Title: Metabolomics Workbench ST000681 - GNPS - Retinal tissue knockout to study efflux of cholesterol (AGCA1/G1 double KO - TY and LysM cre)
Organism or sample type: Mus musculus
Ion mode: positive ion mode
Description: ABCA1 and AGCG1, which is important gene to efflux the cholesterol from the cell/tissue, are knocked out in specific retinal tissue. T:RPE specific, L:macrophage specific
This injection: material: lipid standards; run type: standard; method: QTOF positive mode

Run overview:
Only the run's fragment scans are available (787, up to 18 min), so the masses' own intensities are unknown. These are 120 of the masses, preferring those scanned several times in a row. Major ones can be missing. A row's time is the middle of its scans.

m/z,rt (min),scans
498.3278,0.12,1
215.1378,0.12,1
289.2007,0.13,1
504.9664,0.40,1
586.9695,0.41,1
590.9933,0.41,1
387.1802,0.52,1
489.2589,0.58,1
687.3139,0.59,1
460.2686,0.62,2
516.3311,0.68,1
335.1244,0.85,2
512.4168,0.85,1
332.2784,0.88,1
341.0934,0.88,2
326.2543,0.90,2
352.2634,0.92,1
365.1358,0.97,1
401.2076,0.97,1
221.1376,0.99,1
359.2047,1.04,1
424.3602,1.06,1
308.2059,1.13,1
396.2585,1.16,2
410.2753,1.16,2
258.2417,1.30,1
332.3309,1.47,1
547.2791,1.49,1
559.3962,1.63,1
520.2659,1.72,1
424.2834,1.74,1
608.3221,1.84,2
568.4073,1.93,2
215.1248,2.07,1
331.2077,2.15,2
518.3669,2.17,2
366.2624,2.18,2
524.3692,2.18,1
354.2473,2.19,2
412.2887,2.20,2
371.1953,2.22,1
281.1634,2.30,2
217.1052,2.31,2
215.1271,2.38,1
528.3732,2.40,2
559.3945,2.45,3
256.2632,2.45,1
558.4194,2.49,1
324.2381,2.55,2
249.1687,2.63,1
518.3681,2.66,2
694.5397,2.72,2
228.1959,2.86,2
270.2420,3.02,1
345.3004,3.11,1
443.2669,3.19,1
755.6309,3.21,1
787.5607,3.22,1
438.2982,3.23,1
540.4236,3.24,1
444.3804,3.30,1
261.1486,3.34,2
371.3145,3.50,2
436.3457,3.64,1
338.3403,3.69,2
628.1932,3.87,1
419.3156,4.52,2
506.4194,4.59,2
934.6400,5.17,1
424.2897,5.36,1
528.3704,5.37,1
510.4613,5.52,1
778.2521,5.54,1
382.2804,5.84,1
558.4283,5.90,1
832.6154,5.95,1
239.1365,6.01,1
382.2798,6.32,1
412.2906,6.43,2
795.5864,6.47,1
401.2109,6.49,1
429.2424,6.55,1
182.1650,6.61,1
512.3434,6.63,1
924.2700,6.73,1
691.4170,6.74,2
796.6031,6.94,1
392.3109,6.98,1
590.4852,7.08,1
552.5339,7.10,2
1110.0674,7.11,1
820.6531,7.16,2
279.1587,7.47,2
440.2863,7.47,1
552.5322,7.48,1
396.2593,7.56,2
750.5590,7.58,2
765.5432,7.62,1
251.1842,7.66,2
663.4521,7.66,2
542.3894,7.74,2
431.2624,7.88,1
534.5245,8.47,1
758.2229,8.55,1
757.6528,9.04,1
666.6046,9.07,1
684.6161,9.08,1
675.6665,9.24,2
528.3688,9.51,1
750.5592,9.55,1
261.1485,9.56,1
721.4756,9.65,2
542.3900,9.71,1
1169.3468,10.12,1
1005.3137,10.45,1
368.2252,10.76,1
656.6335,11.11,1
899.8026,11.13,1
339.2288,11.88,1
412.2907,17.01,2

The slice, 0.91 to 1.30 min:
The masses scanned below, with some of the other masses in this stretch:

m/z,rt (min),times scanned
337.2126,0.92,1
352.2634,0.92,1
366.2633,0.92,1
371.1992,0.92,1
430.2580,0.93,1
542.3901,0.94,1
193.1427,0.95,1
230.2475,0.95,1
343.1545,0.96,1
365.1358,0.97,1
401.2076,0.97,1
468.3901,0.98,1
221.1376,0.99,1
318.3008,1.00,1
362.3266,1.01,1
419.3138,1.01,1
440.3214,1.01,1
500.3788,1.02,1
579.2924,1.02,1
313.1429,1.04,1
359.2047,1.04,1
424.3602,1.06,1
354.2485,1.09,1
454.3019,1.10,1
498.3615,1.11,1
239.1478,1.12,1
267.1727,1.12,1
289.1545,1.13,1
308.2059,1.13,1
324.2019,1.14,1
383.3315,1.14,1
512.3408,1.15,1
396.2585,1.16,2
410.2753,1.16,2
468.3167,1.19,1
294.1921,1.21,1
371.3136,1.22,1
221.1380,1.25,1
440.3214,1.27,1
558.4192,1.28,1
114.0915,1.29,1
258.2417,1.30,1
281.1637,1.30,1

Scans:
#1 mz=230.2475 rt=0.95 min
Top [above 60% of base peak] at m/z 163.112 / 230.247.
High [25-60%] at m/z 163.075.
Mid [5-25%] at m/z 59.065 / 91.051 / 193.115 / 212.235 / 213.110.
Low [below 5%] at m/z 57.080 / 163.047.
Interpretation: Tentative composition C14H32NO+.

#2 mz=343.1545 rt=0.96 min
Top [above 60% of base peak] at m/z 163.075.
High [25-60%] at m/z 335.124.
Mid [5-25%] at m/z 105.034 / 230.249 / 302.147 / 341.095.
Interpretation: Likely Di(propylene glycol) dibenzoate, CC(COCC(C)OC(=O)c1ccccc1)OC(=O)c1ccccc1 (C20H22O5, [M+H]+). A better scan would help confirm this. Confidence 0.71.
Assigned peaks: m/z 105.034 C7H5O+ benzoyl | m/z 163.075 C10H11O2+ from *CC(C)OC(=O)c1ccccc1
Candidates for C20H22O5 [M+H]+, with the chance of each: 0.71 Di(propylene glycol) dibenzoate, CC(COCC(C)OC(=O)c1ccccc1)OC(=O)c1ccccc1 | 0.04 2-(2-benzoyloxypropoxy)propyl benzoate, CC(COC(=O)c1ccccc1)OCC(C)OC(=O)c1ccccc1 | 0.25 not listed

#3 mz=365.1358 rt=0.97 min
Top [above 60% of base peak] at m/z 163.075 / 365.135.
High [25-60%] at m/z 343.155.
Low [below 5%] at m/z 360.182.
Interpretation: Comes out with scan 2, and together they fit one molecule, C20H22O5, as [M+H]+ there and [M+Na]+ here. Likely Di(propylene glycol) dibenzoate, CC(COCC(C)OC(=O)c1ccccc1)OC(=O)c1ccccc1 (C20H22O5, [M+Na]+). Another ion of the same compound would help confirm this. Confidence 0.70.
Assigned peaks: m/z 163.075 C10H11O2+ from *CC(C)OC(=O)c1ccccc1 | m/z 365.135 C20H22NaO5+ precursor

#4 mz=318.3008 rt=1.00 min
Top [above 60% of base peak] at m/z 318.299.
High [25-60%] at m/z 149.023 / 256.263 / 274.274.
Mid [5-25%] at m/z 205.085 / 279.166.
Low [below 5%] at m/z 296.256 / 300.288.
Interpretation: Ion C18H40NO3+, likely [M]+ of C18H40NO3; structure open. Confidence 0.71. Class: Organonitrogen compounds.
Assigned peaks: m/z 256.263 C16H34NO+ | m/z 274.274 C16H36NO2+ | m/z 300.288 C18H38NO2+ | m/z 318.299 C18H40NO3+ precursor
Candidates for C18H40NO3 [M]+, with the chance of each: 0.49 dodecyl-tris(1-hydroxyethyl)azanium, CCCCCCCCCCCC[N+](C(C)O)(C(C)O)C(C)O | 0.15 dodecyl-tris(2-hydroxyethyl)azanium, CCCCCCCCCCCC[N+](CCO)(CCO)CCO | 0.36 not listed

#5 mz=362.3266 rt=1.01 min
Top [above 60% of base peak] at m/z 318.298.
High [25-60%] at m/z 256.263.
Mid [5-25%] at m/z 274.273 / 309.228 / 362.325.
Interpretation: Tentative formulas, best first: C20H44NO4+ 0.74. Top candidate: [M+NH4]+ of C20H40O4. Under C20H44NO4+: assigned ions: 318.298 C18H40NO3+, 274.273 C16H36NO2+, 256.263 C16H34NO+.

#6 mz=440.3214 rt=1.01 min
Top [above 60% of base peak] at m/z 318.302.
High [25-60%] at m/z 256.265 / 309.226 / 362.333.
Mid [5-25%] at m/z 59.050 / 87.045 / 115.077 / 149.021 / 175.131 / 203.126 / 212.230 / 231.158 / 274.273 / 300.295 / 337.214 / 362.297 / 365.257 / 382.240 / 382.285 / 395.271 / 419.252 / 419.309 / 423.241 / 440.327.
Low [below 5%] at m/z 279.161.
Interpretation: Small ions: 87.045 C4H7O2+, 59.050 C3H7O+.

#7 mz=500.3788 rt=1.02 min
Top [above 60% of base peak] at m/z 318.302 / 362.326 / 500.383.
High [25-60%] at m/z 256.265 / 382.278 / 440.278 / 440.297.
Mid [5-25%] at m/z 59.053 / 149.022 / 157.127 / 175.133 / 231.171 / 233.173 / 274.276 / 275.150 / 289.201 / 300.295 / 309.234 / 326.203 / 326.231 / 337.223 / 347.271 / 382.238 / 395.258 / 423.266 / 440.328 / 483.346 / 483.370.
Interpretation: Tentative composition C24H54NO9+. The call may need more than this one scan. Confidence 0.67.
Assigned peaks: m/z 175.133 C9H19O3+ | m/z 233.173 C12H25O4+ | m/z 256.265 C16H34NO+ | m/z 274.276 C16H36NO2+ | m/z 275.150 C13H23O6+ | m/z 318.302 C18H40NO3+ | m/z 362.326 C20H44NO4+ | m/z 382.278 C18H40NO7+ | m/z 500.383 C24H54NO9+ precursor

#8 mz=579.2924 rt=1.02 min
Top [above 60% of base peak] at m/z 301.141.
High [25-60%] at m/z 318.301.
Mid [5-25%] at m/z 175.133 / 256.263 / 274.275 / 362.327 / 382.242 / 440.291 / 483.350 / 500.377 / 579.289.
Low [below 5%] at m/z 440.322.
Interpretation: Ion C32H44NaO8+, likely [2M+Na]+ of C16H22O4; structure open. Another ion of the same compound would help confirm this. Confidence 0.71.
Assigned peaks: m/z 175.133 C9H19O3+ | m/z 579.289 C32H44NaO8+ precursor

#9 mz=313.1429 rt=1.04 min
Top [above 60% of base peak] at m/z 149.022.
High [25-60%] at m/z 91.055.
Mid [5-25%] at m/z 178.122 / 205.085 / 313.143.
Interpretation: Likely Benzyl butyl phthalate, CCCCOC(=O)c1ccccc1C(=O)OCc1ccccc1 or a close isomer (C19H20O4, [M+H]+). Confidence 0.81. Class: Benzene and substituted derivatives.
Assigned peaks: m/z 91.055 C7H7+ | m/z 149.022 C8H5O3+ | m/z 205.085 C12H13O3+ | m/z 313.143 C19H21O4+ precursor
Candidates for C19H20O4 [M+H]+, with the chance of each: 0.45 Benzyl butyl phthalate, CCCCOC(=O)c1ccccc1C(=O)OCc1ccccc1 | 0.55 not listed

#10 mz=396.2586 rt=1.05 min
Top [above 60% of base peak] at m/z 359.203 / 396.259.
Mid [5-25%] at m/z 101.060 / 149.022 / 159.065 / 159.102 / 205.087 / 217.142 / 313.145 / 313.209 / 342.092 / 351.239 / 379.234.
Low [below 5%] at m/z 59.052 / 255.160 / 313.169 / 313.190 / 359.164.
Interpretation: Tentative formulas, best first: C18H38NO8+ 0.48. Precursor loses NH3 to 379.234, CH3NO to 351.239. Small ions: 101.060 C5H9O2+.

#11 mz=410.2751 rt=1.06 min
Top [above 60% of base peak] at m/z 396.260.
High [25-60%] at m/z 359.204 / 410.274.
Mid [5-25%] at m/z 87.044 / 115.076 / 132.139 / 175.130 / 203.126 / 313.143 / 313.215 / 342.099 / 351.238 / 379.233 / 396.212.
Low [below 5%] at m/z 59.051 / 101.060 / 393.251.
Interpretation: Tentative formulas, best first: C19H40NO8+ 0.45. Small ions: 132.139 C7H18NO+, 87.044 C4H7O2+.

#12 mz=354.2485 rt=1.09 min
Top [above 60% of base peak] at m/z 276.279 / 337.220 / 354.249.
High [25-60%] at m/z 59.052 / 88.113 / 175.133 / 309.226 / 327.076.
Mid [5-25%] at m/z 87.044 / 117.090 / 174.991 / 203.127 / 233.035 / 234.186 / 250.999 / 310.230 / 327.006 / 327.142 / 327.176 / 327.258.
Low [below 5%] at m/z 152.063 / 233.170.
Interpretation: Tentative composition C16H36NO7+. The call may need more than this one scan.

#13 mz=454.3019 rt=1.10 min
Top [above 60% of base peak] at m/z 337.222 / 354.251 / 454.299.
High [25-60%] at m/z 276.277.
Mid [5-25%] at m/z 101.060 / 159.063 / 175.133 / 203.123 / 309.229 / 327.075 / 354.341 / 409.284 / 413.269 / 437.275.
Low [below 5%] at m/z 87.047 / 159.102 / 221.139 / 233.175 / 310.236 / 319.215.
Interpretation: Unassigned.

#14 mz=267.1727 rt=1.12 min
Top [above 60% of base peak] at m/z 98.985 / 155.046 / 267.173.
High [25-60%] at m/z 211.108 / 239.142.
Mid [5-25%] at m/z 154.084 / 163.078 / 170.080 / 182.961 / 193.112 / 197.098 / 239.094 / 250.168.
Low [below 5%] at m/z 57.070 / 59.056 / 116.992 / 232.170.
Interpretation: Ion C12H28O4P+, likely [M+H]+ of C12H27O4P; structure open. Confidence 0.96. Class: Organic phosphoric acids and derivatives.
Assigned peaks: m/z 57.070 C4H9+ | m/z 98.985 H4O4P+ | m/z 155.046 C4H12O4P+ | m/z 211.108 C8H20O4P+ | m/z 239.142 C10H24O4P+ | m/z 267.173 C12H28O4P+ precursor
Candidates for C12H27O4P [M+H]+, with the chance of each: 0.26 Tributyl phosphate, CCCCOP(=O)(OCCCC)OCCCC | 0.16 Triisobutyl phosphate, CC(C)COP(=O)(OCC(C)C)OCC(C)C | 0.58 not listed

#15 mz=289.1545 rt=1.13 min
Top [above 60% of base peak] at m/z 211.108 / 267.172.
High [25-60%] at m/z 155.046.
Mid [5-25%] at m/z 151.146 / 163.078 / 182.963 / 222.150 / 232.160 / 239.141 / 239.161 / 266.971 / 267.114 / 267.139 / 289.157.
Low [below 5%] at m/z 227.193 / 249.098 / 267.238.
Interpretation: Appears at about the same time as scan 14, and the two masses fit one molecule, C12H27O4P, as [M+H]+ there and [M+Na]+ here. That would make the ion C12H27NaO4P+.

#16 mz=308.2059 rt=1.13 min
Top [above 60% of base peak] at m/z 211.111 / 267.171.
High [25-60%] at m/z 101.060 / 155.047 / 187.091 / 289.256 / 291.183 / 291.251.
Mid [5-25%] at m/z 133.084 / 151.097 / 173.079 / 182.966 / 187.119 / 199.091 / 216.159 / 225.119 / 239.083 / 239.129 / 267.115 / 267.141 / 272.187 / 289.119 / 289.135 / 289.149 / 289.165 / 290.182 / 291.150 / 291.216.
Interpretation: No annotation.

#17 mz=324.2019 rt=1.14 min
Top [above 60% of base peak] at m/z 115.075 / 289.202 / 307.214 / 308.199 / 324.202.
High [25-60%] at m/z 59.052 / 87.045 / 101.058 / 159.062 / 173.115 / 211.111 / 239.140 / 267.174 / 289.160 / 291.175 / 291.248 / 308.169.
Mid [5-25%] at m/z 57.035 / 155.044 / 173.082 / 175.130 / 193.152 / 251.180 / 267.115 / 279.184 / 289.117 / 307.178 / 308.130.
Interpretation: Small ions: 87.045 C4H7O2+.

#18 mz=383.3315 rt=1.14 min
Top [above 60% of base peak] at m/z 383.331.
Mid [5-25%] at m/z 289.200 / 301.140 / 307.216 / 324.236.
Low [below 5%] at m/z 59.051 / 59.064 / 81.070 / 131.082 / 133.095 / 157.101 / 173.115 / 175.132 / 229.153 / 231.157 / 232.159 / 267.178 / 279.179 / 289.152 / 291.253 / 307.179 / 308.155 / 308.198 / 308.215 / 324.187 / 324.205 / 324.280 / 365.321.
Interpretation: Tentative composition C27H43O+. The call may need more than this one scan.

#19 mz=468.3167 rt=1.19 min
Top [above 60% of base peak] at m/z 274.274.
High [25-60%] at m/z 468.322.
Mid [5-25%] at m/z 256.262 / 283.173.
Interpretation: Tentative formulas, best first: C26H46NO4S+ 0.11.

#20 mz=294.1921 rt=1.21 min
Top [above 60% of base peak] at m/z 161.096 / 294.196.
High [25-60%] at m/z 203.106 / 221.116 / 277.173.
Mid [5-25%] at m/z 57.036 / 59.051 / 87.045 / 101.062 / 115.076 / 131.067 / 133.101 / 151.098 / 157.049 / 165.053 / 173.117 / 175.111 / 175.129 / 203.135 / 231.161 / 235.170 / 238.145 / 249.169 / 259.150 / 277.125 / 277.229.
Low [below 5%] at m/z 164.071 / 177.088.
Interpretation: Tentative formulas, best first: C13H28NO6+ 0.16. Small ions: 133.101 C10H13+, 115.076 C6H11O2+, 87.045 C4H7O2+.

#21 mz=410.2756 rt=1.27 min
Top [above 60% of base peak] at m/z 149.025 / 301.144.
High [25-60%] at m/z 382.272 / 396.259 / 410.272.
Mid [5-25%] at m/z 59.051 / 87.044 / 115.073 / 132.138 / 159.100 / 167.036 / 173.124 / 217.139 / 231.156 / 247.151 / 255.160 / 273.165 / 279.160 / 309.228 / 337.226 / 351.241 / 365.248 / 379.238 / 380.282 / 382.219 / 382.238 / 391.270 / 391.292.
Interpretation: Small ions: 132.138 C7H18NO+, 87.044 C4H7O2+.

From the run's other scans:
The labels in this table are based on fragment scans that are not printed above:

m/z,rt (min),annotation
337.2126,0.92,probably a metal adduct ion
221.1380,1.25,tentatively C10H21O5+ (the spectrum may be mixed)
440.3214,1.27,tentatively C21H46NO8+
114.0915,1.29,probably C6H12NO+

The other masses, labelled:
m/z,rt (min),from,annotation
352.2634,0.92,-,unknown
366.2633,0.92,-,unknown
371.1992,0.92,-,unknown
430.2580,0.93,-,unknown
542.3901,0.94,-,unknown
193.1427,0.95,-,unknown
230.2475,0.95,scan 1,tentatively C14H32NO+
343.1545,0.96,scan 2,"likely Di(propylene glycol) dibenzoate, C20H22O5 [M+H]+, usually a lab contaminant"
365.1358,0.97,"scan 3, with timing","probably [M+Na]+ of the molecule that gives 343.1545 (likely Di(propylene glycol) dibenzoate), usually a lab contaminant"
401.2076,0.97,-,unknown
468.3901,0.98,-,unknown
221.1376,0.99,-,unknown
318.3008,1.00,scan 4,probably C18H40NO3 [M]+
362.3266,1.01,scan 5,unknown
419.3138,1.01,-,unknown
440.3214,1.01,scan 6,unknown
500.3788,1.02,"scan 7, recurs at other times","tentatively C24H54NO9+ (perhaps background, or a peak's tail)"
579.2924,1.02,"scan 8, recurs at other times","probably C16H22O4 [2M+Na]+ (perhaps background, or a peak's tail)"
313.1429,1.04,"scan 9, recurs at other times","likely Benzyl butyl phthalate or an isomer, C19H20O4 [M+H]+, usually a lab contaminant (perhaps background, or a peak's tail)"
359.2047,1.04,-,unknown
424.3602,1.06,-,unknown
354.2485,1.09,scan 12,tentatively C16H36NO7+
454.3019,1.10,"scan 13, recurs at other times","unknown (perhaps background, or a peak's tail)"
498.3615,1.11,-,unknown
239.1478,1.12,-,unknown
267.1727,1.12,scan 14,probably C12H27O4P [M+H]+
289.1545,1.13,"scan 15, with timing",probably [M+Na]+ of the molecule that gives 267.1727 (C12H27O4P)
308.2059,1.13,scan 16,unknown
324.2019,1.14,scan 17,unknown
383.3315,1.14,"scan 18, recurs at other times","tentatively C27H43O+ (perhaps background, or a peak's tail)"
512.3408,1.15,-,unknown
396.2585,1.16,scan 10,unknown
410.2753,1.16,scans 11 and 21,unknown
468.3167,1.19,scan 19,unknown
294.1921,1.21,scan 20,unknown
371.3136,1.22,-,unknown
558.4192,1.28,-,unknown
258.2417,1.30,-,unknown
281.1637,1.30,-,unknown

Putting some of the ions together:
- At 0.96 min, 2 masses probably come from one molecule, likely Di(propylene glycol) dibenzoate (C20H22O5), usually a lab contaminant: 343.1545 [M+H]+ and 365.1358 [M+Na]+.
- At 1.12 min, 2 masses probably come from one molecule, C12H27O4P: 267.1727 [M+H]+ and 289.1545 [M+Na]+.